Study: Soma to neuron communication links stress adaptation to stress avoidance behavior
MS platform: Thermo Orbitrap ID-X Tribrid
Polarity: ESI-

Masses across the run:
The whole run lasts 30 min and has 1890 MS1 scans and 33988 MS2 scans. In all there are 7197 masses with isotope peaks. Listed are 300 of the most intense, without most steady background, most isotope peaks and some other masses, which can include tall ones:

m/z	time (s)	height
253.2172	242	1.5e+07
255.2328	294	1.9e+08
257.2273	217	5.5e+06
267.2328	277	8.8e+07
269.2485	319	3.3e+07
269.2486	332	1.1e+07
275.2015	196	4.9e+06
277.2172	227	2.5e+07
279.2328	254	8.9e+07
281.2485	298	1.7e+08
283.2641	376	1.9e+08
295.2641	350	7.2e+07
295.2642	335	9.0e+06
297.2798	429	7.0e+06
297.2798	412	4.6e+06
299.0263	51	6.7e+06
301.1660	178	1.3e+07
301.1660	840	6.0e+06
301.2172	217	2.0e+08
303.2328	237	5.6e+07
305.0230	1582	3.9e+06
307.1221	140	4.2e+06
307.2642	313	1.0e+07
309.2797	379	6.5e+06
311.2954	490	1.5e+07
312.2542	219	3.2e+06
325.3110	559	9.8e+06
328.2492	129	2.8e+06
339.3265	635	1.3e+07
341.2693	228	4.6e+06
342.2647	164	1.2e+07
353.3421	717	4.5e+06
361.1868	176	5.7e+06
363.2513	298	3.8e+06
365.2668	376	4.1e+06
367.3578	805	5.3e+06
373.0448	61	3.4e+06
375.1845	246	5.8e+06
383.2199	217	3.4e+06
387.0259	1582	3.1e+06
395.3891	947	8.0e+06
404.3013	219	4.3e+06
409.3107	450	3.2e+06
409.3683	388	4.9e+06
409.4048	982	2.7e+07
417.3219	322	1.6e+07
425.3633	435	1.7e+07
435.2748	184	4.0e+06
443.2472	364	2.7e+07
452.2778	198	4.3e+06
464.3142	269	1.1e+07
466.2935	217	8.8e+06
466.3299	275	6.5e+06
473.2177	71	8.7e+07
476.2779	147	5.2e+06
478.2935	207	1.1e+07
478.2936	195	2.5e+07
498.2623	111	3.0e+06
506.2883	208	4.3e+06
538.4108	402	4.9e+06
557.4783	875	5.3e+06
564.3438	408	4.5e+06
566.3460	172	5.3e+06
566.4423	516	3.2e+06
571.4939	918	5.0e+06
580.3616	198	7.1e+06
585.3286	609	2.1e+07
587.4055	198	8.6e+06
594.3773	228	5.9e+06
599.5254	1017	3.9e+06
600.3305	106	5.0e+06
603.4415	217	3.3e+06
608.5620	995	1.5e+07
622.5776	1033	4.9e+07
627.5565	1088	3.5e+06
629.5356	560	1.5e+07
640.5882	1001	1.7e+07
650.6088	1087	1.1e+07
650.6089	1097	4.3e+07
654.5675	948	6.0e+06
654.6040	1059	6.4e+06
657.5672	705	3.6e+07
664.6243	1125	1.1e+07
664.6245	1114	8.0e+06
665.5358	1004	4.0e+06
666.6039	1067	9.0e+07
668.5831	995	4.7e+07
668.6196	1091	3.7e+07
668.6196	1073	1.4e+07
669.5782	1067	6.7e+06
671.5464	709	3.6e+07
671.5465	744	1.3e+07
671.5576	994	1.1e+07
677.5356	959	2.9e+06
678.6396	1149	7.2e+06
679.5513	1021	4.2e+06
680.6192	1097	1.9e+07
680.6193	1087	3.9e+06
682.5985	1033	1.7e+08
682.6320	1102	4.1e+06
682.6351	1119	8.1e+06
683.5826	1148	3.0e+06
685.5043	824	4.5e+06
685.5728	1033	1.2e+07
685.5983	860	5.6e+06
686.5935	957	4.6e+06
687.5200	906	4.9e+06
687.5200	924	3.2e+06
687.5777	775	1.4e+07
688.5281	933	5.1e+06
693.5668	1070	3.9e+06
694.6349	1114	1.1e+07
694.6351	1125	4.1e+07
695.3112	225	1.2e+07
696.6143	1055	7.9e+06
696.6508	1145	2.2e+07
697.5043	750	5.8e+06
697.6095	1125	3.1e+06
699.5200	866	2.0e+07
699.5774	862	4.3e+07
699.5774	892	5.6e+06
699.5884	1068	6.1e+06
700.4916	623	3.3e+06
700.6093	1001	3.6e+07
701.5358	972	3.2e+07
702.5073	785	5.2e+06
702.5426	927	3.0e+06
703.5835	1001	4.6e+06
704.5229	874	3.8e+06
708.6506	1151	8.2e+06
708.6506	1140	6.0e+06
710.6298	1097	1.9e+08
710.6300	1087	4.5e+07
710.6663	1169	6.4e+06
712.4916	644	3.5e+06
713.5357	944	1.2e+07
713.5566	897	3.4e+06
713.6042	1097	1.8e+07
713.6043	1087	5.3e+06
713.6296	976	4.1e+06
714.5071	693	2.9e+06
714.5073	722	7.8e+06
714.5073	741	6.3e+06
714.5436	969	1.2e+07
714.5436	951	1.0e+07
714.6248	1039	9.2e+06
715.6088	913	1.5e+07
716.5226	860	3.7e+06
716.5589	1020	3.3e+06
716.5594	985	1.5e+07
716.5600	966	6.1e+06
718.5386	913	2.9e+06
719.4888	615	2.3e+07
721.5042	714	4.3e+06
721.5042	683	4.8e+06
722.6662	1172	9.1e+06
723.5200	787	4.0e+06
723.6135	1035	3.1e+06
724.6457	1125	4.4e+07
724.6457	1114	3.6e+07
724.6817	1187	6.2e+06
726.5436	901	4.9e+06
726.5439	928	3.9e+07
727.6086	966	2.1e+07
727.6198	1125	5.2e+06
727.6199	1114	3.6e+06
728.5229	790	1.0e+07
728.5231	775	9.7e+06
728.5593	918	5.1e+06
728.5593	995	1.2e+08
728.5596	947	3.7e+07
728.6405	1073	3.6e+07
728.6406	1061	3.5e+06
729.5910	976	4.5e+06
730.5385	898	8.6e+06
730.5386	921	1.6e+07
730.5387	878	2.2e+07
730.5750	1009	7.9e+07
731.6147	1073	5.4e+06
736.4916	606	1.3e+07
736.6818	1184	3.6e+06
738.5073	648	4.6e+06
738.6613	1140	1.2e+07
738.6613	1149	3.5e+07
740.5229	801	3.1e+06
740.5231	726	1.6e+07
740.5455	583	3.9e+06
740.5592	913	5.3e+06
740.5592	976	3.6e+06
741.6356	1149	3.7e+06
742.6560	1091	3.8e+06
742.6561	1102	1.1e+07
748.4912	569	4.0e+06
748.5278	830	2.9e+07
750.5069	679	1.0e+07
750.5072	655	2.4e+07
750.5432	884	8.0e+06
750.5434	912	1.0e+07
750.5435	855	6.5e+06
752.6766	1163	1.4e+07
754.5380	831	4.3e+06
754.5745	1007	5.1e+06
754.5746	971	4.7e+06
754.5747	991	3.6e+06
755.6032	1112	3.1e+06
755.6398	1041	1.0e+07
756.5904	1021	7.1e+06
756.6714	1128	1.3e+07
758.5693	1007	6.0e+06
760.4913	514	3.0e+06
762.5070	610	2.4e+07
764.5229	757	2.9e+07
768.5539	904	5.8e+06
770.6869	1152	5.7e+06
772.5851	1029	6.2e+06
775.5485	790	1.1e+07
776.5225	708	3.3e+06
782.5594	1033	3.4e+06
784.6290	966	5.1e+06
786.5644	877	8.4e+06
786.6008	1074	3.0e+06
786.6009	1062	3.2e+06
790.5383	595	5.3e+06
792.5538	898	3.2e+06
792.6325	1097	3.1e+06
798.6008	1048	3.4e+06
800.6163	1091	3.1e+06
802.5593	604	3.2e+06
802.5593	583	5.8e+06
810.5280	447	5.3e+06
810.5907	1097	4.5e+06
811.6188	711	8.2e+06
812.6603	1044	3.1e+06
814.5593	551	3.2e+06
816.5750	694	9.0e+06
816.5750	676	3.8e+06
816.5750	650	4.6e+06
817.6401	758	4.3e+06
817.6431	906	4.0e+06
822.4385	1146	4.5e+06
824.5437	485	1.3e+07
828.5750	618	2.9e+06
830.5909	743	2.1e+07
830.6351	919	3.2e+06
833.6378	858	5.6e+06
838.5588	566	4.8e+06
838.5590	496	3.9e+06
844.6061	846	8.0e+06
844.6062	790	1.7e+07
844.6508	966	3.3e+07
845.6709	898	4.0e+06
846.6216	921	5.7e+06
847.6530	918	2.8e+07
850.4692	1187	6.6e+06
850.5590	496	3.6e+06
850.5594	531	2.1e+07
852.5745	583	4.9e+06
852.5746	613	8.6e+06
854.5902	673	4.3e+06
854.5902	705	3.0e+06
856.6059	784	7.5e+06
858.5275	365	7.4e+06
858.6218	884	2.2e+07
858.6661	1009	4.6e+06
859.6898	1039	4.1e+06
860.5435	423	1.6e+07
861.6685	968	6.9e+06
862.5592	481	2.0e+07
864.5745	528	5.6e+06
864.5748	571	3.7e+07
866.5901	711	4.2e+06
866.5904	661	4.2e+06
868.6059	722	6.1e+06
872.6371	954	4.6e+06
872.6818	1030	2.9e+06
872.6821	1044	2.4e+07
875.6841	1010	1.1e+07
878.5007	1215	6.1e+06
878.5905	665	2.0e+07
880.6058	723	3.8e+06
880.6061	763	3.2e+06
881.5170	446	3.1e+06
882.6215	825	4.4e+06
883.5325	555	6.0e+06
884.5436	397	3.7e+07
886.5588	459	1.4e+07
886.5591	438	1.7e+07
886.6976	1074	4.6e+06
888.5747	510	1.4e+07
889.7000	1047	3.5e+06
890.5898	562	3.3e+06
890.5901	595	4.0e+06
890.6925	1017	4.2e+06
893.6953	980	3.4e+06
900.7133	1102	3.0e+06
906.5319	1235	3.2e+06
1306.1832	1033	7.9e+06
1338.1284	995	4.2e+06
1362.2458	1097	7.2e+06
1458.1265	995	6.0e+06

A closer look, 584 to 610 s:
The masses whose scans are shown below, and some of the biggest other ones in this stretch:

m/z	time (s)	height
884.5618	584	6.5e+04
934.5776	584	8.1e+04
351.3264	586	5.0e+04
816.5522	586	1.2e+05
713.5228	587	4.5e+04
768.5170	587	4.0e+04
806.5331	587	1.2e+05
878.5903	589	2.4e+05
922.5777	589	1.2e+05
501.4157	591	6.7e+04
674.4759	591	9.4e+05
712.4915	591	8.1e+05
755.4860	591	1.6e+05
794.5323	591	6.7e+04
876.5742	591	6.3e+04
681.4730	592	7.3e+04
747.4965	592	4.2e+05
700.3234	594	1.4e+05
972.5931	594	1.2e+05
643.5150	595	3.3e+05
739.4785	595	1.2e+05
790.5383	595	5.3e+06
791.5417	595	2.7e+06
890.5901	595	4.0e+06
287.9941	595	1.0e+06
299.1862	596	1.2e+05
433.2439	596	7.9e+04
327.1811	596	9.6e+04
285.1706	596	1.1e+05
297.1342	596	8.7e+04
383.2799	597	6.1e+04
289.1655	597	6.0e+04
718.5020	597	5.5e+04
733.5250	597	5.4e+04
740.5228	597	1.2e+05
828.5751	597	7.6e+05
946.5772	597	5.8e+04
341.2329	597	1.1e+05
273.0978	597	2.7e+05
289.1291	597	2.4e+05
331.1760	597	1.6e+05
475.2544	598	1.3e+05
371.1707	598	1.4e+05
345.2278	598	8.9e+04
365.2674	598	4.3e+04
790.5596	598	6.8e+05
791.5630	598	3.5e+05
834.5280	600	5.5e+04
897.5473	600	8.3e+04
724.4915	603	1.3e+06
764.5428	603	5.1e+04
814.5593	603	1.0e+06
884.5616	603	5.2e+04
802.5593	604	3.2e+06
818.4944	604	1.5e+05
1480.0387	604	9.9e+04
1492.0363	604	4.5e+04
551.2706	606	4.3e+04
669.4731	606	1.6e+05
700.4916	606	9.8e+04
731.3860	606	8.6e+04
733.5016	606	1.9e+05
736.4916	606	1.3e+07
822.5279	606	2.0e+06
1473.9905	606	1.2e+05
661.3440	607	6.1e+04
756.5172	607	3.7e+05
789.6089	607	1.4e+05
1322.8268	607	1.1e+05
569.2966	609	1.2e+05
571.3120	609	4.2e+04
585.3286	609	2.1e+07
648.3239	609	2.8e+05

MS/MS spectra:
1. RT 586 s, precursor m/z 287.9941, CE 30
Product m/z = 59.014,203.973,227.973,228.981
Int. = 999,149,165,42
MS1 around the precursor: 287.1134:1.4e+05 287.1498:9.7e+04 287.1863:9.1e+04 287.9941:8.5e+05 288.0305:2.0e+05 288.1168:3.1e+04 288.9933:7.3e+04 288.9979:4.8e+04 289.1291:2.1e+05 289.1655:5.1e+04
Losses from the precursor: C2H4O2 to 227.973. Formula candidates: C8H8N3O5P2-, score 0.72; C6H11NO8PS-, score 0.23. Top candidate: [M-H]- of C8H9N3O5P2. If C8H8N3O5P2-: assigned product ions: 227.973 C6H4N3O3P2-, 203.973 C4H4N3O3P2-, 59.014 C2H3O2-.

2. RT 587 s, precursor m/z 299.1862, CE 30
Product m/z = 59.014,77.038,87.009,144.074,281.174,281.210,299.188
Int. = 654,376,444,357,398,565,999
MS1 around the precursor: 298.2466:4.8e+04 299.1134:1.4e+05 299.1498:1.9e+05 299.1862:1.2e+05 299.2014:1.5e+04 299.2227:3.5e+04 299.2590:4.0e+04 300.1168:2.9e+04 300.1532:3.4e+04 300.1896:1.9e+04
Tentative composition C16H27O5-. The spectrum may be mixed.

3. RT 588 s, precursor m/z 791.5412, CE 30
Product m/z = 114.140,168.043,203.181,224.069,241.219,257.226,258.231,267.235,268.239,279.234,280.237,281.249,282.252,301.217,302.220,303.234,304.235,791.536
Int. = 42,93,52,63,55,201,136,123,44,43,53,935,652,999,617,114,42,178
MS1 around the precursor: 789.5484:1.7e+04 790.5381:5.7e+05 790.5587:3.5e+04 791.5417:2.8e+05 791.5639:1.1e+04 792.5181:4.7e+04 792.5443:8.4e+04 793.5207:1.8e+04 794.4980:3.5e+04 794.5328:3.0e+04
Probably PE 40:6, C45H78NO8P, as [M-H]-. The selected precursor is its M+1 isotope peak.

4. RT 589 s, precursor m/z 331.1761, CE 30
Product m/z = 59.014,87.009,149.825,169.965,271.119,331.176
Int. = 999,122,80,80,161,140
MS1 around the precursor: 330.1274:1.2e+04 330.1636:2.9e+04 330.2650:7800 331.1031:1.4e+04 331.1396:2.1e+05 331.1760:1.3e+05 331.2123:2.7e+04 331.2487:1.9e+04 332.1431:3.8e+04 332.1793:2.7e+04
Composition C16H27O7-; not identified further.
Peaks:
59.014: C2H3O2-
87.009: C3H3O3-
271.119: C13H19O6- (loss of C3H8O)
331.176: C16H27O7- precursor

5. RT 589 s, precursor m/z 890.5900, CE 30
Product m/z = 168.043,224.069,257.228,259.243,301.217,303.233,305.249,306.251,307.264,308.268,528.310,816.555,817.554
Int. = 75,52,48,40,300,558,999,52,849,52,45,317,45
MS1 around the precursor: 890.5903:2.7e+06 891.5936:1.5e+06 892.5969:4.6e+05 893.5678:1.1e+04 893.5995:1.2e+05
Level 3: PC 40:7 | C48H82NO8P | [M+CH3COO]-.
Peaks:
168.043: C4H11NO4P-
224.069: C7H15NO5P-
257.228: C19H29-
259.243: C19H31-
301.217: C20H29O2-
303.233: C20H31O2-
305.249: C20H33O2-
307.264: C20H35O2-
528.310: C27H47NO7P-
816.555: C47H79NO8P- (loss of C3H6O2)

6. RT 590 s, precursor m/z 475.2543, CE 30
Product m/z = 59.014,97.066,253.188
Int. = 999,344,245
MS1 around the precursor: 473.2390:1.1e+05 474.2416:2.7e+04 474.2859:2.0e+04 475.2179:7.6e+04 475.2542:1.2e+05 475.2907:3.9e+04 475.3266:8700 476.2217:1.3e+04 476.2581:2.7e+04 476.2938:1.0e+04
Tentative composition C23H39O10-. This scan alone may not settle the call.
Peaks:
59.014: C2H3O2-
97.066: C6H9O-

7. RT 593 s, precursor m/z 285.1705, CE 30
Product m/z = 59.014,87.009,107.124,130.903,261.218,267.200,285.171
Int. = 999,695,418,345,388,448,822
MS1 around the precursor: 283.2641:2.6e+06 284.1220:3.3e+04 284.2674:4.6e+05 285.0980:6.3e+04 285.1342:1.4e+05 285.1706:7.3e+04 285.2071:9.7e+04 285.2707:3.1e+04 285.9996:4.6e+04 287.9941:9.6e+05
Tentative composition C15H25O5-. This scan alone may not settle the call. The spectrum may be mixed.
Peaks:
59.014: C2H3O2-
87.009: C3H3O3-
285.171: C15H25O5- precursor

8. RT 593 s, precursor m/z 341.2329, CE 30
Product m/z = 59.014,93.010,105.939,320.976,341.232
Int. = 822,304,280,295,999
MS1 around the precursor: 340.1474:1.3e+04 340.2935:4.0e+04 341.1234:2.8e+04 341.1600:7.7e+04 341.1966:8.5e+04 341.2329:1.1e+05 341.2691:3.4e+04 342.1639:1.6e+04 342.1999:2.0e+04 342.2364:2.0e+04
Composition C19H33O5-; not identified further. The spectrum may be mixed.

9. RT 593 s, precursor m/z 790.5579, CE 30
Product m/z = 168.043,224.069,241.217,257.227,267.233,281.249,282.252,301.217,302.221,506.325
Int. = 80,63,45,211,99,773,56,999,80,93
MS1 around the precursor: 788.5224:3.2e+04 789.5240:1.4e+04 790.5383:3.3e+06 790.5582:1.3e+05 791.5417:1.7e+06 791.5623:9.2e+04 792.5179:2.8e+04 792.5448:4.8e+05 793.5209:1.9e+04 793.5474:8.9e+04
Composition C42H81NO10P-; not identified further. Class: Glycerophospholipids.
Peaks:
168.043: C4H11NO4P-
224.069: C7H15NO5P-
241.217: C15H29O2-
257.227: C19H29-
267.233: C17H31O2-
281.249: C18H33O2-
301.217: C20H29O2-
506.325: C25H49NO7P-

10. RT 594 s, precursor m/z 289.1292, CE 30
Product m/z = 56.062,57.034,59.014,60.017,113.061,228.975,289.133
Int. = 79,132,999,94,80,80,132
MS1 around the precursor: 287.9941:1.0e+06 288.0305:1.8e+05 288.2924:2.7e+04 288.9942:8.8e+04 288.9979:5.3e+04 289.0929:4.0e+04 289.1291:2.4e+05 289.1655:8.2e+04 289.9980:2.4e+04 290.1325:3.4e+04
Tentative composition C13H21O7-. The spectrum may be mixed.
Peaks:
57.034: C3H5O-
59.014: C2H3O2-
113.061: C6H9O2-

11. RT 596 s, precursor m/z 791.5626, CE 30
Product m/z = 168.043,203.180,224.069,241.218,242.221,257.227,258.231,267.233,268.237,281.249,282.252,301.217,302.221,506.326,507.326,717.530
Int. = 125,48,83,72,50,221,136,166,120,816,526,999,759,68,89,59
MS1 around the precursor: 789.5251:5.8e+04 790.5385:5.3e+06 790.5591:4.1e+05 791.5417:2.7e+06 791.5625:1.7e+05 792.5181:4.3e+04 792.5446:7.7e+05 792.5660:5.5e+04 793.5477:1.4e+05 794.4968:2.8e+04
Composition C42H81NO10P-; not identified further. The selected precursor is its M+1 isotope peak. The spectrum may be mixed.

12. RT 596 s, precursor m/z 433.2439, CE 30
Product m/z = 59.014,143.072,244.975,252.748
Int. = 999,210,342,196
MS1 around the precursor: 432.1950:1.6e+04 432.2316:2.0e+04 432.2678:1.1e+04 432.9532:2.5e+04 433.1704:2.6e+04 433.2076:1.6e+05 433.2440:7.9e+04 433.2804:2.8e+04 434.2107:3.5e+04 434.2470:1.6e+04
Tentative composition C21H37O9-. Another ion of the same compound would help confirm this. The spectrum may be mixed.
Peaks:
59.014: C2H3O2-
143.072: C7H11O3-

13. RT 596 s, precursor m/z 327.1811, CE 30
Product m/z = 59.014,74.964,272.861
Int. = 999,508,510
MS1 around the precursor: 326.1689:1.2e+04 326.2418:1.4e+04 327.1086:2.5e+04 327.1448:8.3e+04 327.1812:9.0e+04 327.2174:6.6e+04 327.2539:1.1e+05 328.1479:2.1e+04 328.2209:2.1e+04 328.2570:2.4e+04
Tentative composition C17H27O6-. The spectrum may be mixed.

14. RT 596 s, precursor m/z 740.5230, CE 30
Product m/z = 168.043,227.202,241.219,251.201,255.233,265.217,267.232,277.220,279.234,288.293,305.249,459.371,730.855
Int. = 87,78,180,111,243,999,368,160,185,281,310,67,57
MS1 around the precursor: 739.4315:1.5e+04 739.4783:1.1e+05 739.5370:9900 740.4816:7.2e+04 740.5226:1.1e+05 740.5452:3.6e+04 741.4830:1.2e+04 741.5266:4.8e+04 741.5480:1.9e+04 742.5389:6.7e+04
Tentative composition C41H75NO8P-. Class: Glycerophospholipids.
Peaks:
168.043: C4H11NO4P-
227.202: C14H27O2-
251.201: C16H27O2-
255.233: C16H31O2-
265.217: C17H29O2-
267.232: C17H31O2-
279.234: C18H31O2-
305.249: C20H33O2-

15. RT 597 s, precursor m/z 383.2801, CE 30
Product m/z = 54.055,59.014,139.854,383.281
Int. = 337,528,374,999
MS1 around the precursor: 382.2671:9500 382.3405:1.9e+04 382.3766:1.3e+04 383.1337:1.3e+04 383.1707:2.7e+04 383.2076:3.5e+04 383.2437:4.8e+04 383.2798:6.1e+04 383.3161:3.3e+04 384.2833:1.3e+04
Tentative composition C22H39O5-. The spectrum may be mixed.

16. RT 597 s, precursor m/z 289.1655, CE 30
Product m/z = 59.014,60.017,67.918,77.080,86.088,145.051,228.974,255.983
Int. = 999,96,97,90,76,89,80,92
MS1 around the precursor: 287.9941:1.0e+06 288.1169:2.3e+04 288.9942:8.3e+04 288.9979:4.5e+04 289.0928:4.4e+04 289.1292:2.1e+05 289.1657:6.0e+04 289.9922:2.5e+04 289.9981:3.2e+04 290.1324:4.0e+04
Tentative composition C14H25O6-. Another ion of the same compound would help confirm this. The spectrum may be mixed.
Peaks:
59.014: C2H3O2-
145.051: C6H9O4-

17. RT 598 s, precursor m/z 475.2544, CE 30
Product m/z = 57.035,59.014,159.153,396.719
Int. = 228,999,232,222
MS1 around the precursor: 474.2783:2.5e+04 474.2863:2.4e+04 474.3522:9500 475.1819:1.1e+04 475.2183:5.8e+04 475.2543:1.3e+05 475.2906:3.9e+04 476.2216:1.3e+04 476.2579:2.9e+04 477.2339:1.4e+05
Tentative composition C23H39O10-.
Peaks:
57.035: C3H5O-
59.014: C2H3O2-

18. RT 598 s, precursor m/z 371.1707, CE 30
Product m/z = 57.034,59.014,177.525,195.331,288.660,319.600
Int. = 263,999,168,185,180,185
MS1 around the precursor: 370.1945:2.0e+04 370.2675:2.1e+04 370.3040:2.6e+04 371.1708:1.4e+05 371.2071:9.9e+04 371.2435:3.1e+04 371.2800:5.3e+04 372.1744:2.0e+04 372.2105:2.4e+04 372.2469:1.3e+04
Composition C18H27O8-; not identified further. The spectrum may be mixed.
Peaks:
57.034: C3H5O-
59.014: C2H3O2-

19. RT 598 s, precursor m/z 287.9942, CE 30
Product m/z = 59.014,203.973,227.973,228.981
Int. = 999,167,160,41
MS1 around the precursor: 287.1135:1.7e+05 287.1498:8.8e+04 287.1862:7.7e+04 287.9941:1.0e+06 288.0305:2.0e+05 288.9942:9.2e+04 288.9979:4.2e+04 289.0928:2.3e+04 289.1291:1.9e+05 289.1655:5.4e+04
Losses from the precursor: C2H4O2 to 227.973. Formula candidates: C8H8N3O5P2-, score 0.69; C6H11NO8PS-, score 0.24. Top candidate: [M-H]- of C8H9N3O5P2. If C8H8N3O5P2-: assigned product ions: 227.973 C6H4N3O3P2-, 203.973 C4H4N3O3P2-, 59.014 C2H3O2-.

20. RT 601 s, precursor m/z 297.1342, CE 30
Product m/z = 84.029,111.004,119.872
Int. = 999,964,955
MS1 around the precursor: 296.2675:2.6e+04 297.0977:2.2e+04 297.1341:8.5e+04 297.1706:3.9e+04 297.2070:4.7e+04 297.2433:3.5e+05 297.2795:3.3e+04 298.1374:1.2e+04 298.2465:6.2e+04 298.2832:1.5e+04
Composition C15H21O6-; not identified further. This scan alone may not settle the call. The spectrum may be mixed.

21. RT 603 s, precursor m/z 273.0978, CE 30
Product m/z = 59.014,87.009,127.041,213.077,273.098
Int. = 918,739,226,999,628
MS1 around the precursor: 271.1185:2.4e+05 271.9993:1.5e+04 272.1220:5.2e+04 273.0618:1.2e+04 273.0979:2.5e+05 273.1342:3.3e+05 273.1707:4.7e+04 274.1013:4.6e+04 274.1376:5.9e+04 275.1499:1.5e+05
Composition C12H17O7-; not identified further.
Peaks:
59.014: C2H3O2-
87.009: C3H3O3-
213.077: C10H13O5- (loss of C2H4O2)
273.098: C12H17O7- precursor

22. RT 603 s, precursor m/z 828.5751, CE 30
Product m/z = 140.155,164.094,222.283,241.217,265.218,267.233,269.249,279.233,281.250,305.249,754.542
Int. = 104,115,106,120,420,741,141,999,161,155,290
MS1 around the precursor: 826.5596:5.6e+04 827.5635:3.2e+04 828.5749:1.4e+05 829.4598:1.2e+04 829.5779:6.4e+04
phosphatidylcholine; PC 17:1_18:2; C43H80NO8P; [M+CH3COO]-.
Peaks:
241.217: C15H29O2-
265.218: C17H29O2-
267.233: C17H31O2-
269.249: C17H33O2-
279.233: C18H31O2-
305.249: C20H33O2-

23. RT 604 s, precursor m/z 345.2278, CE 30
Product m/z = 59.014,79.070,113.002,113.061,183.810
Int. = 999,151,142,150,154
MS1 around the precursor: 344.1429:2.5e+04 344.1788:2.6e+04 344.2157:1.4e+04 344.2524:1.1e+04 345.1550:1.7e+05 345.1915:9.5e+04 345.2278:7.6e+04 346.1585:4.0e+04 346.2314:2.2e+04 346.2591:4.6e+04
Composition C18H33O6-; not identified further.
Peaks:
59.014: C2H3O2-
113.061: C6H9O2-

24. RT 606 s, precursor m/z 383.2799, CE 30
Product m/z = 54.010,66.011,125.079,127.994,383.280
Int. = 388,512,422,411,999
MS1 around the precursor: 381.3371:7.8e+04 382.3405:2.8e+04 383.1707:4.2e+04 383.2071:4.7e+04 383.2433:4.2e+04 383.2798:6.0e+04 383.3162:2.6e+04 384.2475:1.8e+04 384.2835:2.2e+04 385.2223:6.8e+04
Tentative composition C22H39O5-. This scan alone may not settle the call. The spectrum may be mixed.

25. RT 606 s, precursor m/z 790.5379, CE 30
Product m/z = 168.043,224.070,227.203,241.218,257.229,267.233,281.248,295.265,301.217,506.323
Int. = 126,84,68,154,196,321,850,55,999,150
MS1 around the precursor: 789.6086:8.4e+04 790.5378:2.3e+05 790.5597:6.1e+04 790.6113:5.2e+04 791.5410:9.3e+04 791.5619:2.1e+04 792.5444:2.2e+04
Likely formula C45H78NO8P ([M-H]-, ion C45H77NO8P-). Class: Glycerophospholipids.
Structure candidates for C45H78NO8P [M-H]-, most likely first:
PE-NMe2(18:1(11Z)/20:5(5Z,8Z,11Z,14Z,17Z)), CCC=CCC=CCC=CCC=CCC=CCCCC(=O)OC(COC(=O)CCCCCCCCCC=CCCCCCC)COP(=O)(O)OCCN(C)C: 10%
PE-NMe2(20:5(5Z,8Z,11Z,14Z,17Z)/18:1(9Z)), CCC=CCC=CCC=CCC=CCC=CCCCC(=O)OCC(COP(=O)(O)OCCN(C)C)OC(=O)CCCCCCCC=CCCCCCCCC: 5%
something else: 85%
Peaks:
168.043: C4H11NO4P-
224.070: C7H15NO5P-
241.218: C15H29O2-
267.233: C17H31O2-
281.248: C18H33O2-
295.265: C19H35O2-
301.217: C20H29O2-

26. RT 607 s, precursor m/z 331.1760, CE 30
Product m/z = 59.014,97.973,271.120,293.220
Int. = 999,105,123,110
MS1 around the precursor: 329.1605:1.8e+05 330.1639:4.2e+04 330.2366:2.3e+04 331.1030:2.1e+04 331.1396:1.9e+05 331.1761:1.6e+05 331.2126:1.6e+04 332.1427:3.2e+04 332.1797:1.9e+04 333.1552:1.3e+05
Tentative composition C16H27O7-. The spectrum may be mixed.
Peaks:
59.014: C2H3O2-

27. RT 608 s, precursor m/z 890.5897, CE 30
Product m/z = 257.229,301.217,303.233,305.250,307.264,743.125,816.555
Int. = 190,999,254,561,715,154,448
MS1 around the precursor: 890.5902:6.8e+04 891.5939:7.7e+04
phosphatidylcholine; PC 40:7; C48H82NO8P; [M+CH3COO]-.
Peaks:
301.217: C20H29O2-
303.233: C20H31O2-
307.264: C20H35O2-
816.555: C47H79NO8P- (loss of C3H6O2)

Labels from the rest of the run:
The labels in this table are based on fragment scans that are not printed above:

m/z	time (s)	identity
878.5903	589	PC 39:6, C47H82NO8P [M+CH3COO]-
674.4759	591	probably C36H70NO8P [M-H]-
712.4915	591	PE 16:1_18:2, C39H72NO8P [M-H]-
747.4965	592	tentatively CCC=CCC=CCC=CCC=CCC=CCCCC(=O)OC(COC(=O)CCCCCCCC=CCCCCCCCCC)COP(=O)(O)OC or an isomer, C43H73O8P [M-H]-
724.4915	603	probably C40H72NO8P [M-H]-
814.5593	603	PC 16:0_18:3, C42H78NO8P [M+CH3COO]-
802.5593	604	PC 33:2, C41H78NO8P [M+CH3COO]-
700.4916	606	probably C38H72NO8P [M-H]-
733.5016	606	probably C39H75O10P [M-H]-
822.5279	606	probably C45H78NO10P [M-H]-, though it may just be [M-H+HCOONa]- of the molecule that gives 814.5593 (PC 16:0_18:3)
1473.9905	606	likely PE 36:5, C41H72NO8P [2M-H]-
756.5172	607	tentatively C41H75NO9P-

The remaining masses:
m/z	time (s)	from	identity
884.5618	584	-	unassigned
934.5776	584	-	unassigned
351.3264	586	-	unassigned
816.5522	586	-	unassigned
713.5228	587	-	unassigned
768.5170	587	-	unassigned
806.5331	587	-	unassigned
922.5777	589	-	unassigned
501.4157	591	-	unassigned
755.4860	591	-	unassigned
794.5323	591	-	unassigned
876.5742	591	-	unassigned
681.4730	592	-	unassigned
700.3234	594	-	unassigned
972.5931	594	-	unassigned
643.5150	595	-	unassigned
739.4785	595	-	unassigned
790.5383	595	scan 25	probably C45H78NO8P [M-H]-
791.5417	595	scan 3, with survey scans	probably an isotope peak of 790.5383
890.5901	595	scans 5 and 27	PC 40:7, C48H82NO8P [M+CH3COO]-
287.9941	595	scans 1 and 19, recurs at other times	unassigned (perhaps background, or a peak's tail)
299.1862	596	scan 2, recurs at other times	tentatively C16H27O5- (the spectrum may be mixed) (perhaps background, or a peak's tail)
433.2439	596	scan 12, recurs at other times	tentatively C21H37O9- (the spectrum may be mixed) (perhaps background, or a peak's tail)
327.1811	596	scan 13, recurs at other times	tentatively C17H27O6- (the spectrum may be mixed) (perhaps background, or a peak's tail)
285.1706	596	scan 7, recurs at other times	tentatively C15H25O5- (the spectrum may be mixed) (perhaps background, or a peak's tail)
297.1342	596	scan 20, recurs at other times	probably C15H21O6- (the spectrum may be mixed) (perhaps background, or a peak's tail)
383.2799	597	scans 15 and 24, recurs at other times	tentatively C22H39O5- (the spectrum may be mixed) (perhaps background, or a peak's tail)
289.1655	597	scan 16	tentatively C14H25O6- (the spectrum may be mixed)
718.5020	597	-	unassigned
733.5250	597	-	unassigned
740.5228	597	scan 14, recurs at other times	tentatively C41H75NO8P- (perhaps background, or a peak's tail)
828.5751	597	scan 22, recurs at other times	PC 17:1_18:2, C43H80NO8P [M+CH3COO]- (perhaps background, or a peak's tail)
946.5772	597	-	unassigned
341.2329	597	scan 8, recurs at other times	probably C19H33O5- (the spectrum may be mixed) (perhaps background, or a peak's tail)
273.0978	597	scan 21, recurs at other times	C12H17O7- (perhaps background, or a peak's tail)
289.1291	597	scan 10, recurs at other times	tentatively C13H21O7- (the spectrum may be mixed) (perhaps background, or a peak's tail)
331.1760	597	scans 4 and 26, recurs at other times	C16H27O7- (perhaps background, or a peak's tail)
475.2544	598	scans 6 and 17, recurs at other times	tentatively C23H39O10- (perhaps background, or a peak's tail)
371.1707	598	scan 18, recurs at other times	C18H27O8- (the spectrum may be mixed) (perhaps background, or a peak's tail)
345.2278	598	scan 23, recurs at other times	C18H33O6- (perhaps background, or a peak's tail)
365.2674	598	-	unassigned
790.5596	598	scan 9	C42H81NO10P-
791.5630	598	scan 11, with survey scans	probably an isotope peak of 790.5596
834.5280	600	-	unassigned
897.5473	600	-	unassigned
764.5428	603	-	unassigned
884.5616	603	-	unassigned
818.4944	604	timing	probably [M-H+CH3COONa]- of the molecule that gives 1473.9905 (likely PE 36:5)
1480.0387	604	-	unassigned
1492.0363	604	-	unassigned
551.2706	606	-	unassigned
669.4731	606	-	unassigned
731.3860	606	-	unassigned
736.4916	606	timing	probably [M-H]- of the molecule that gives 1473.9905 (likely PE 36:5)
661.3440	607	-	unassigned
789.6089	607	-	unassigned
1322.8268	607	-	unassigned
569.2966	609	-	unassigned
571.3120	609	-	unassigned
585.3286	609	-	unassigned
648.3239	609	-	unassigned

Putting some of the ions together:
- At 606 s, 3 masses probably come from one molecule, likely PE 36:5 (C41H72NO8P): 1473.9905 [2M-H]-, 736.4916 [M-H]- and 818.4944 [M-H+CH3COONa]-.